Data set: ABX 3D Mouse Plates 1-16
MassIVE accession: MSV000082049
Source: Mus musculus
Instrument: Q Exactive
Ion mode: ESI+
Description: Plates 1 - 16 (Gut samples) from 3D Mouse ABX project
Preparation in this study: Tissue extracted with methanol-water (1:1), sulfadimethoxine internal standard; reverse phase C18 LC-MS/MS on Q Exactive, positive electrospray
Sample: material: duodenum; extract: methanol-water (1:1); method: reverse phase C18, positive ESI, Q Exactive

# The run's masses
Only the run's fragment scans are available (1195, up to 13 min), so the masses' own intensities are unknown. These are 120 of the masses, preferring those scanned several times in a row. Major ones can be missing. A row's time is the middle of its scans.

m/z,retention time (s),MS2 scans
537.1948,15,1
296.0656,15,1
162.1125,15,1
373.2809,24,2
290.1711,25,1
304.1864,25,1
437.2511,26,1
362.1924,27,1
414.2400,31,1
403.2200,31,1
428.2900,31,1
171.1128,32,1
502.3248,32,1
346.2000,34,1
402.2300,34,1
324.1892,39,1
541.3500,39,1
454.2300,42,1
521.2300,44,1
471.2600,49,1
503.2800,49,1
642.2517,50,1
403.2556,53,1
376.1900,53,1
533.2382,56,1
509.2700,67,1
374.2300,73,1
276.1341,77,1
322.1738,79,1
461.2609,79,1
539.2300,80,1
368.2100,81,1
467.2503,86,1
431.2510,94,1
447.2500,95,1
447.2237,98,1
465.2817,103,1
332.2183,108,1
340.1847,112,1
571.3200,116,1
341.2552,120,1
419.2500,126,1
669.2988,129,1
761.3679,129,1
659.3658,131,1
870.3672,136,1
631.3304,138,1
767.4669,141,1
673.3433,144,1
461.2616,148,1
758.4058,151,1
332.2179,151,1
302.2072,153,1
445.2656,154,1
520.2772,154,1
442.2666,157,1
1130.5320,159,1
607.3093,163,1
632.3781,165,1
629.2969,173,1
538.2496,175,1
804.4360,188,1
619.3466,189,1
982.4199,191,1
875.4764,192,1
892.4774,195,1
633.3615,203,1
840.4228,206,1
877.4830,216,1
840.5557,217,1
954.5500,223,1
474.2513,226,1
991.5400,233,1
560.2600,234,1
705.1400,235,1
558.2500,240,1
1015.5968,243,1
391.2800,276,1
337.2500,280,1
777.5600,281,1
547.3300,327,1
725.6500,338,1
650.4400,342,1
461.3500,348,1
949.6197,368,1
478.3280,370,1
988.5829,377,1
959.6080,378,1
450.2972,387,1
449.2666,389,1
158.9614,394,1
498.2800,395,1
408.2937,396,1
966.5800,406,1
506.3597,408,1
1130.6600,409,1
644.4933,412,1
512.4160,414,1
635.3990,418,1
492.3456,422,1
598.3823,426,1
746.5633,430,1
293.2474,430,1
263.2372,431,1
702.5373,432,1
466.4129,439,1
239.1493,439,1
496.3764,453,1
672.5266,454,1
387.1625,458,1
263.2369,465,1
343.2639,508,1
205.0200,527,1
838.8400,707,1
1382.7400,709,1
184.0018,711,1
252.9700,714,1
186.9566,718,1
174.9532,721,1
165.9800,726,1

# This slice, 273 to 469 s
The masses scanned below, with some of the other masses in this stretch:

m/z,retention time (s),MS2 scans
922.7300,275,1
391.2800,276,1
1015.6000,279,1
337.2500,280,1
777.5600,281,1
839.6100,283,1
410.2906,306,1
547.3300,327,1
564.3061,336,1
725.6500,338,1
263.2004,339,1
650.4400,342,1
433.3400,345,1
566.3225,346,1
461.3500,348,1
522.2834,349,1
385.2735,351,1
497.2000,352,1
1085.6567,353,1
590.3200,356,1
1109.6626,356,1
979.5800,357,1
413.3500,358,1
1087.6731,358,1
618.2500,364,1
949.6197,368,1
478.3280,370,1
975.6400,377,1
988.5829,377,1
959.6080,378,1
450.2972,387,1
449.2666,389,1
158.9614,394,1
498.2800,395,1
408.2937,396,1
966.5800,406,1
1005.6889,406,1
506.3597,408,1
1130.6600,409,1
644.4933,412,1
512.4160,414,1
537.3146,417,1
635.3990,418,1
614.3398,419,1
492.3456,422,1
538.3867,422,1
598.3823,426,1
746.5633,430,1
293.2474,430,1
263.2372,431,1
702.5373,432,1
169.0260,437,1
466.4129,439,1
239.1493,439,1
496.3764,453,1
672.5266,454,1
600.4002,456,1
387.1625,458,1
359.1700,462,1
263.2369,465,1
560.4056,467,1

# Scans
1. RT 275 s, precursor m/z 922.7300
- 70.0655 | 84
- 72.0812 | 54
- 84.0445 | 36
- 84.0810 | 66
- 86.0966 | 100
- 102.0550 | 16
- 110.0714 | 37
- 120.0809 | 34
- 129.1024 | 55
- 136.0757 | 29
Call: Small ions: 120.0809 C8H10N+, 110.0714 C5H8N3+, 102.0550 C4H8NO2+, 86.0966 C5H12N+, 84.0810 C5H10N+, 84.0445 C4H6NO+, 72.0812 C4H10N+, 70.0655 C4H8N+.

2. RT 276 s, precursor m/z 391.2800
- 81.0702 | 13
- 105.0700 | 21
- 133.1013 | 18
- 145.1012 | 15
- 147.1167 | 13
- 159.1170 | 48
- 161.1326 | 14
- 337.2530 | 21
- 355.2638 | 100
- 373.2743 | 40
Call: Small ions: 161.1326 C12H17+, 159.1170 C12H15+, 147.1167 C11H15+, 145.1012 C11H13+, 133.1013 C10H13+, 105.0700 C8H9+, 81.0702 C6H9+.

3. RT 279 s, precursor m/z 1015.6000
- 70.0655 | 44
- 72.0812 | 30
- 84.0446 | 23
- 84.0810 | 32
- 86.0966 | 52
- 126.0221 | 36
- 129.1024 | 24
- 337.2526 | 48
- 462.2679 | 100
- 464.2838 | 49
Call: Small ions: 86.0966 C5H12N+, 84.0810 C5H10N+, 84.0446 C4H6NO+, 72.0812 C4H10N+, 70.0655 C4H8N+.

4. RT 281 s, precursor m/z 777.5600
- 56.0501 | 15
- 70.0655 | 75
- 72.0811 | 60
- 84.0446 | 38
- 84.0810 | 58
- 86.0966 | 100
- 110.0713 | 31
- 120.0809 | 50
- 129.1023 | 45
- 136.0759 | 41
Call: Small ions: 136.0759 C8H10NO+, 120.0809 C8H10N+, 110.0713 C5H8N3+, 86.0966 C5H12N+, 84.0810 C5H10N+, 84.0446 C4H6NO+, 72.0811 C4H10N+, 70.0655 C4H8N+, 56.0501 C3H6N+.

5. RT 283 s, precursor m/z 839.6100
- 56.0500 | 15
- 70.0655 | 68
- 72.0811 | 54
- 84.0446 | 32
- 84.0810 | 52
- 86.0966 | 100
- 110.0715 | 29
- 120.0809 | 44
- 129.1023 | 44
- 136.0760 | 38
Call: Small ions: 136.0760 C8H10NO+, 120.0809 C8H10N+, 110.0715 C5H8N3+, 86.0966 C5H12N+, 84.0810 C5H10N+, 84.0446 C4H6NO+, 72.0811 C4H10N+, 70.0655 C4H8N+, 56.0500 C3H6N+.

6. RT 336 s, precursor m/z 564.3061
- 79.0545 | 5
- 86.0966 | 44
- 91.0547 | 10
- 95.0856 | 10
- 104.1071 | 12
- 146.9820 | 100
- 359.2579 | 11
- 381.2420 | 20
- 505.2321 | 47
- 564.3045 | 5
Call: Probably LPC 20:5, C28H48NO7P, as [M+Na]+. Estimated probability 0.81.
Assigned peaks: 79.0545: C6H7+; 86.0966: C5H12N+; 91.0547: C7H7+; 95.0856: C7H11+; 104.1071: C5H14NO+; 146.9820: C2H5NaO4P+; 359.2579: C23H35O3+; 505.2321: C25H39NaO7P+; 564.3045: C28H48NNaO7P+ (precursor)

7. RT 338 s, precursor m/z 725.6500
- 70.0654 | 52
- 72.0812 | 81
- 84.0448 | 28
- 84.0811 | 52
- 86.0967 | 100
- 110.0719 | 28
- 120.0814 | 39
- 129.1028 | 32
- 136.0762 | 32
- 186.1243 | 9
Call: Small ions: 136.0762 C8H10NO+, 120.0814 C8H10N+, 86.0967 C5H12N+, 84.0811 C5H10N+, 84.0448 C4H6NO+, 72.0812 C4H10N+, 70.0654 C4H8N+.

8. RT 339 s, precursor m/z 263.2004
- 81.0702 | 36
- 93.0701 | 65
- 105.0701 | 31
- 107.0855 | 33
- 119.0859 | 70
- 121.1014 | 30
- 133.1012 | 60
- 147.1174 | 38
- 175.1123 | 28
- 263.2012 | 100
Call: Tentatively the lipid FA 17:3;O (C17H28O3, [M+H-H2O]+). Estimated probability 0.68.
Assigned peaks: 81.0702: C6H9+; 93.0701: C7H9+; 105.0701: C8H9+; 107.0855: C8H11+; 119.0859: C9H11+; 121.1014: C9H13+; 133.1012: C10H13+; 147.1174: C11H15+; 175.1123: C12H15O+; 263.2012: C17H27O2+ (precursor)

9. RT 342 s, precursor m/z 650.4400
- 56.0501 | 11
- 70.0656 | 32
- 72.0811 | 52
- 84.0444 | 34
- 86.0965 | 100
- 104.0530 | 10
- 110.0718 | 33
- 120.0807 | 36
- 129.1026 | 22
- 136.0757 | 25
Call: Small ions: 120.0807 C8H10N+, 86.0965 C5H12N+, 84.0444 C4H6NO+, 72.0811 C4H10N+, 70.0656 C4H8N+, 56.0501 C3H6N+. Formula candidates: C35H60N3O8+, score 0.11.

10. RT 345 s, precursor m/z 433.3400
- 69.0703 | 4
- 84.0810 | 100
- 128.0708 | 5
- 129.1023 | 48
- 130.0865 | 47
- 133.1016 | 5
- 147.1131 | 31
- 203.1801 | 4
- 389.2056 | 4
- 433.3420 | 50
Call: Probably FA 20:4 amide of lysine, C26H44N2O3, as [M+H]+. Estimated probability 0.90.
Assigned peaks: 84.0810: C5H10N+; 128.0708: C6H10NO2+; 130.0865: C6H12NO2+; 133.1016: C10H13+; 147.1131: C6H15N2O2+; 433.3420: C26H45N2O3+ (precursor)

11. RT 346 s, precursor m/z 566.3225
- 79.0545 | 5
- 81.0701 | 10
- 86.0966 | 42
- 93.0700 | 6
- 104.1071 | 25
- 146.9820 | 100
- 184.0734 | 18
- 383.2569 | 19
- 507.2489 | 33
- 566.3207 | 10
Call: Ion C28H50NNaO7P+, likely [M+Na]+ of C28H50NO7P; structure open. Estimated probability 0.95. Likely class: Glycerophospholipids.
Assigned peaks: 79.0545: C6H7+; 81.0701: C6H9+; 86.0966: C5H12N+; 93.0700: C7H9+; 104.1071: C5H14NO+; 146.9820: C2H5NaO4P+; 507.2489: C25H41NaO7P+; 566.3207: C28H50NNaO7P+ (precursor)

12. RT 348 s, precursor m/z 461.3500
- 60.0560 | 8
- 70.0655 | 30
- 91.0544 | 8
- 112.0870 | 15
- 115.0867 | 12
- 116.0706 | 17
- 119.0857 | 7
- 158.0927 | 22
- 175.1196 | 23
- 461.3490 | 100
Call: Probably FA 20:4 amide of arginine, C26H44N4O3, as [M+H]+. Estimated probability 0.79.
Assigned peaks: 70.0655: C4H8N+; 91.0544: C7H7+; 112.0870: C5H10N3+; 115.0867: C5H11N2O+; 116.0706: C5H10NO2+; 119.0857: C9H11+; 158.0927: C6H12N3O2+; 175.1196: C6H15N4O2+; 461.3490: C26H45N4O3+ (precursor)

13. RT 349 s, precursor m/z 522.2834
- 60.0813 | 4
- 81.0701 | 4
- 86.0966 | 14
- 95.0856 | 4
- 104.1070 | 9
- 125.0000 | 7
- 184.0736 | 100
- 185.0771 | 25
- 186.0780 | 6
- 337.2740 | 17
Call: Probably LPS 18:2, C24H44NO9P, as [M+H]+. A better scan would help confirm this. Estimated probability 0.81.
Assigned peaks: 60.0813: C3H10N+; 81.0701: C6H9+; 86.0966: C5H12N+; 104.1070: C5H14NO+; 125.0000: C2H6O4P+; 184.0736: C5H15NO4P+; 337.2740: C21H37O3+

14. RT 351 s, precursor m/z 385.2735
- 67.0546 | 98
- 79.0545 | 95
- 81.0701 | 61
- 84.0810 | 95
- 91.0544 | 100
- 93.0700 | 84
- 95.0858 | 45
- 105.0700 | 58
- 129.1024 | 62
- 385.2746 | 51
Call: Small ions: 105.0700 C8H9+, 95.0858 C7H11+, 93.0700 C7H9+, 91.0544 C7H7+, 84.0810 C5H10N+, 81.0701 C6H9+, 79.0545 C6H7+, 67.0546 C5H7+.

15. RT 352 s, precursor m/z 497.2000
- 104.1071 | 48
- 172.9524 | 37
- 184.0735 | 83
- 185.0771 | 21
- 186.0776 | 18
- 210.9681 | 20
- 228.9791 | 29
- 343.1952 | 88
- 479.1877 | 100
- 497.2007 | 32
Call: Small ions: 104.1071 C5H14NO+.

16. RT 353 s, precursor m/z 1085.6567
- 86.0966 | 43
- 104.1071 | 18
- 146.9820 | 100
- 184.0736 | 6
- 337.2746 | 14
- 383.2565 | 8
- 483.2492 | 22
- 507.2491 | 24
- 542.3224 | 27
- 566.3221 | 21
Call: Tentatively the lipid LPC 19:3 (C27H50NO7P, [2M+Na]+). Another ion of the same compound would help confirm this. Estimated probability 0.66.
Assigned peaks: 86.0966: C5H12N+; 104.1071: C5H14NO+; 146.9820: C2H5NaO4P+

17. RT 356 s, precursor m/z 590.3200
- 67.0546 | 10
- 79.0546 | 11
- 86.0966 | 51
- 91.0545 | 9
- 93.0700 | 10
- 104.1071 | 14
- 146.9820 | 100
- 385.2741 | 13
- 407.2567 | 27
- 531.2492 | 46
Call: Tentatively the lipid LPC 22:6 (C30H50NO7P, [M+Na]+). Estimated probability 0.60.
Assigned peaks: 67.0546: C5H7+; 79.0546: C6H7+; 86.0966: C5H12N+; 91.0545: C7H7+; 93.0700: C7H9+; 104.1071: C5H14NO+; 146.9820: C2H5NaO4P+; 385.2741: C25H37O3+; 531.2492: C27H41NaO7P+

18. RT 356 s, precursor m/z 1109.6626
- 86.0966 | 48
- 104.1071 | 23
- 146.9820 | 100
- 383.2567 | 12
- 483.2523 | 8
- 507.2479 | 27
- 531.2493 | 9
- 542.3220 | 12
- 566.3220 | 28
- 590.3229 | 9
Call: Small ions: 104.1071 C5H14NO+, 86.0966 C5H12N+.

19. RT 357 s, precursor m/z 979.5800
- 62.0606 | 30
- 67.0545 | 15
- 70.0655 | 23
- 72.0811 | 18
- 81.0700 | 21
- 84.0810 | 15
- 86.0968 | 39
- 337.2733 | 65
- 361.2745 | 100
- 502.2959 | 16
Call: Small ions: 86.0968 C5H12N+, 84.0810 C5H10N+, 81.0700 C6H9+, 72.0811 C4H10N+, 70.0655 C4H8N+, 67.0545 C5H7+, 62.0606 C2H8NO+.

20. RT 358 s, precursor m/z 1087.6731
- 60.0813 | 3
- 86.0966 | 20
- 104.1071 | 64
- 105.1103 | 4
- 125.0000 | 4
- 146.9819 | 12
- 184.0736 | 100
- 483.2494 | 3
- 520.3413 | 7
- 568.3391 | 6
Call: Ion formula probably C56H101N2O14P2+. Estimated probability 0.59.
Assigned peaks: 86.0966: C5H12N+; 104.1071: C5H14NO+; 125.0000: C2H6O4P+; 184.0736: C5H15NO4P+

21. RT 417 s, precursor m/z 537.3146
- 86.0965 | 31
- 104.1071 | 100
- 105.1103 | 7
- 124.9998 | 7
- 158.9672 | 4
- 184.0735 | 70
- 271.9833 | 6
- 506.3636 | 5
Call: Formula candidates: C26H46N2NaO8+, score 0.54. If right, neutral C26H46N2O8, [M+Na]+. Under C26H46N2NaO8+: peaks explained: 104.1071 C5H14NO+, 86.0965 C5H12N+.

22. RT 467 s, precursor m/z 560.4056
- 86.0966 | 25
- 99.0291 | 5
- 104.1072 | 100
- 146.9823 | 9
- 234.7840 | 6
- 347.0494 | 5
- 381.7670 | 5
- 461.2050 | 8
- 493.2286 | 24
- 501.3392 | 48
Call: Ion C28H60NNaO6P+, likely [M+Na]+ of C28H60NO6P; structure open. Another ion of the same compound would help confirm this. Estimated probability 0.93.
Assigned peaks: 86.0966: C5H12N+; 104.1072: C5H14NO+; 146.9823: C2H5NaO4P+

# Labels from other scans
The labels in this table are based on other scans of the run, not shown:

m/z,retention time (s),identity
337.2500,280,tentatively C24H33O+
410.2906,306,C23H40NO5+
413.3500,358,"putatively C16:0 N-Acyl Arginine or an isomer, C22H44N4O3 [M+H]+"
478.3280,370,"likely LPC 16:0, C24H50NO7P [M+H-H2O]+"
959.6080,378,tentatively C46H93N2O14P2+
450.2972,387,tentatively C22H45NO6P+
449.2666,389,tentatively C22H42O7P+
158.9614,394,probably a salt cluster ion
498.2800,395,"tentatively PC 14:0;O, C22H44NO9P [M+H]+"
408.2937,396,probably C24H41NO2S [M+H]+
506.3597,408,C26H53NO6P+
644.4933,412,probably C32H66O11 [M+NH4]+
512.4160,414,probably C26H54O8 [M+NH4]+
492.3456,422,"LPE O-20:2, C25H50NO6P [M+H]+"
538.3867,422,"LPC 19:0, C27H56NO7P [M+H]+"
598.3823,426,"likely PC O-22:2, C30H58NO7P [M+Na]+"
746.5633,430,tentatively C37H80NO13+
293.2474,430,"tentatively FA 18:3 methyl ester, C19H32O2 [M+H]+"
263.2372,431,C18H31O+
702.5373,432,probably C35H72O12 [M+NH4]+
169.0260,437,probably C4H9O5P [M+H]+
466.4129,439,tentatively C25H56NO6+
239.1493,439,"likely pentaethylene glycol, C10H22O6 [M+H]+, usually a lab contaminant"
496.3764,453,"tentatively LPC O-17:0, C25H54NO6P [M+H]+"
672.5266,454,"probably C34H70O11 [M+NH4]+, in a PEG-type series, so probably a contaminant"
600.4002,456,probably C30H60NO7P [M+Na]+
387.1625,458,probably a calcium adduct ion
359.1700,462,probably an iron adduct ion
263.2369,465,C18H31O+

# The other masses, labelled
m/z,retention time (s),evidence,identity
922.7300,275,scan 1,no label
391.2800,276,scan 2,no label
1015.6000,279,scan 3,no label
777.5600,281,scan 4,no label
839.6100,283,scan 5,no label
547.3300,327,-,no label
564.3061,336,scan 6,"likely LPC 20:5, C28H48NO7P [M+Na]+"
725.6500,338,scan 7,no label
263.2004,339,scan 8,"tentatively FA 17:3;O, C17H28O3 [M+H-H2O]+"
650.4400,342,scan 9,no label
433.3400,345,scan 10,"likely FA 20:4 amide of lysine, C26H44N2O3 [M+H]+"
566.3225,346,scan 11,probably C28H50NO7P [M+Na]+
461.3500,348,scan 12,"likely FA 20:4 amide of arginine, C26H44N4O3 [M+H]+"
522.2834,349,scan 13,"likely LPS 18:2, C24H44NO9P [M+H]+"
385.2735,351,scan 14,no label
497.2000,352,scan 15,no label
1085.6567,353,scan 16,"tentatively LPC 19:3, C27H50NO7P [2M+Na]+"
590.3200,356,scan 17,"tentatively LPC 22:6, C30H50NO7P [M+Na]+"
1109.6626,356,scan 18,no label
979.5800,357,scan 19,no label
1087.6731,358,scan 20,tentatively C56H101N2O14P2+
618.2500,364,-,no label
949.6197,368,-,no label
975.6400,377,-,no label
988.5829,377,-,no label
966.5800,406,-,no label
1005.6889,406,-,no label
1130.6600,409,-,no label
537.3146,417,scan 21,no label
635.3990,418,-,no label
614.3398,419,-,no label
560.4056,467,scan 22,probably C28H60NO6P [M+Na]+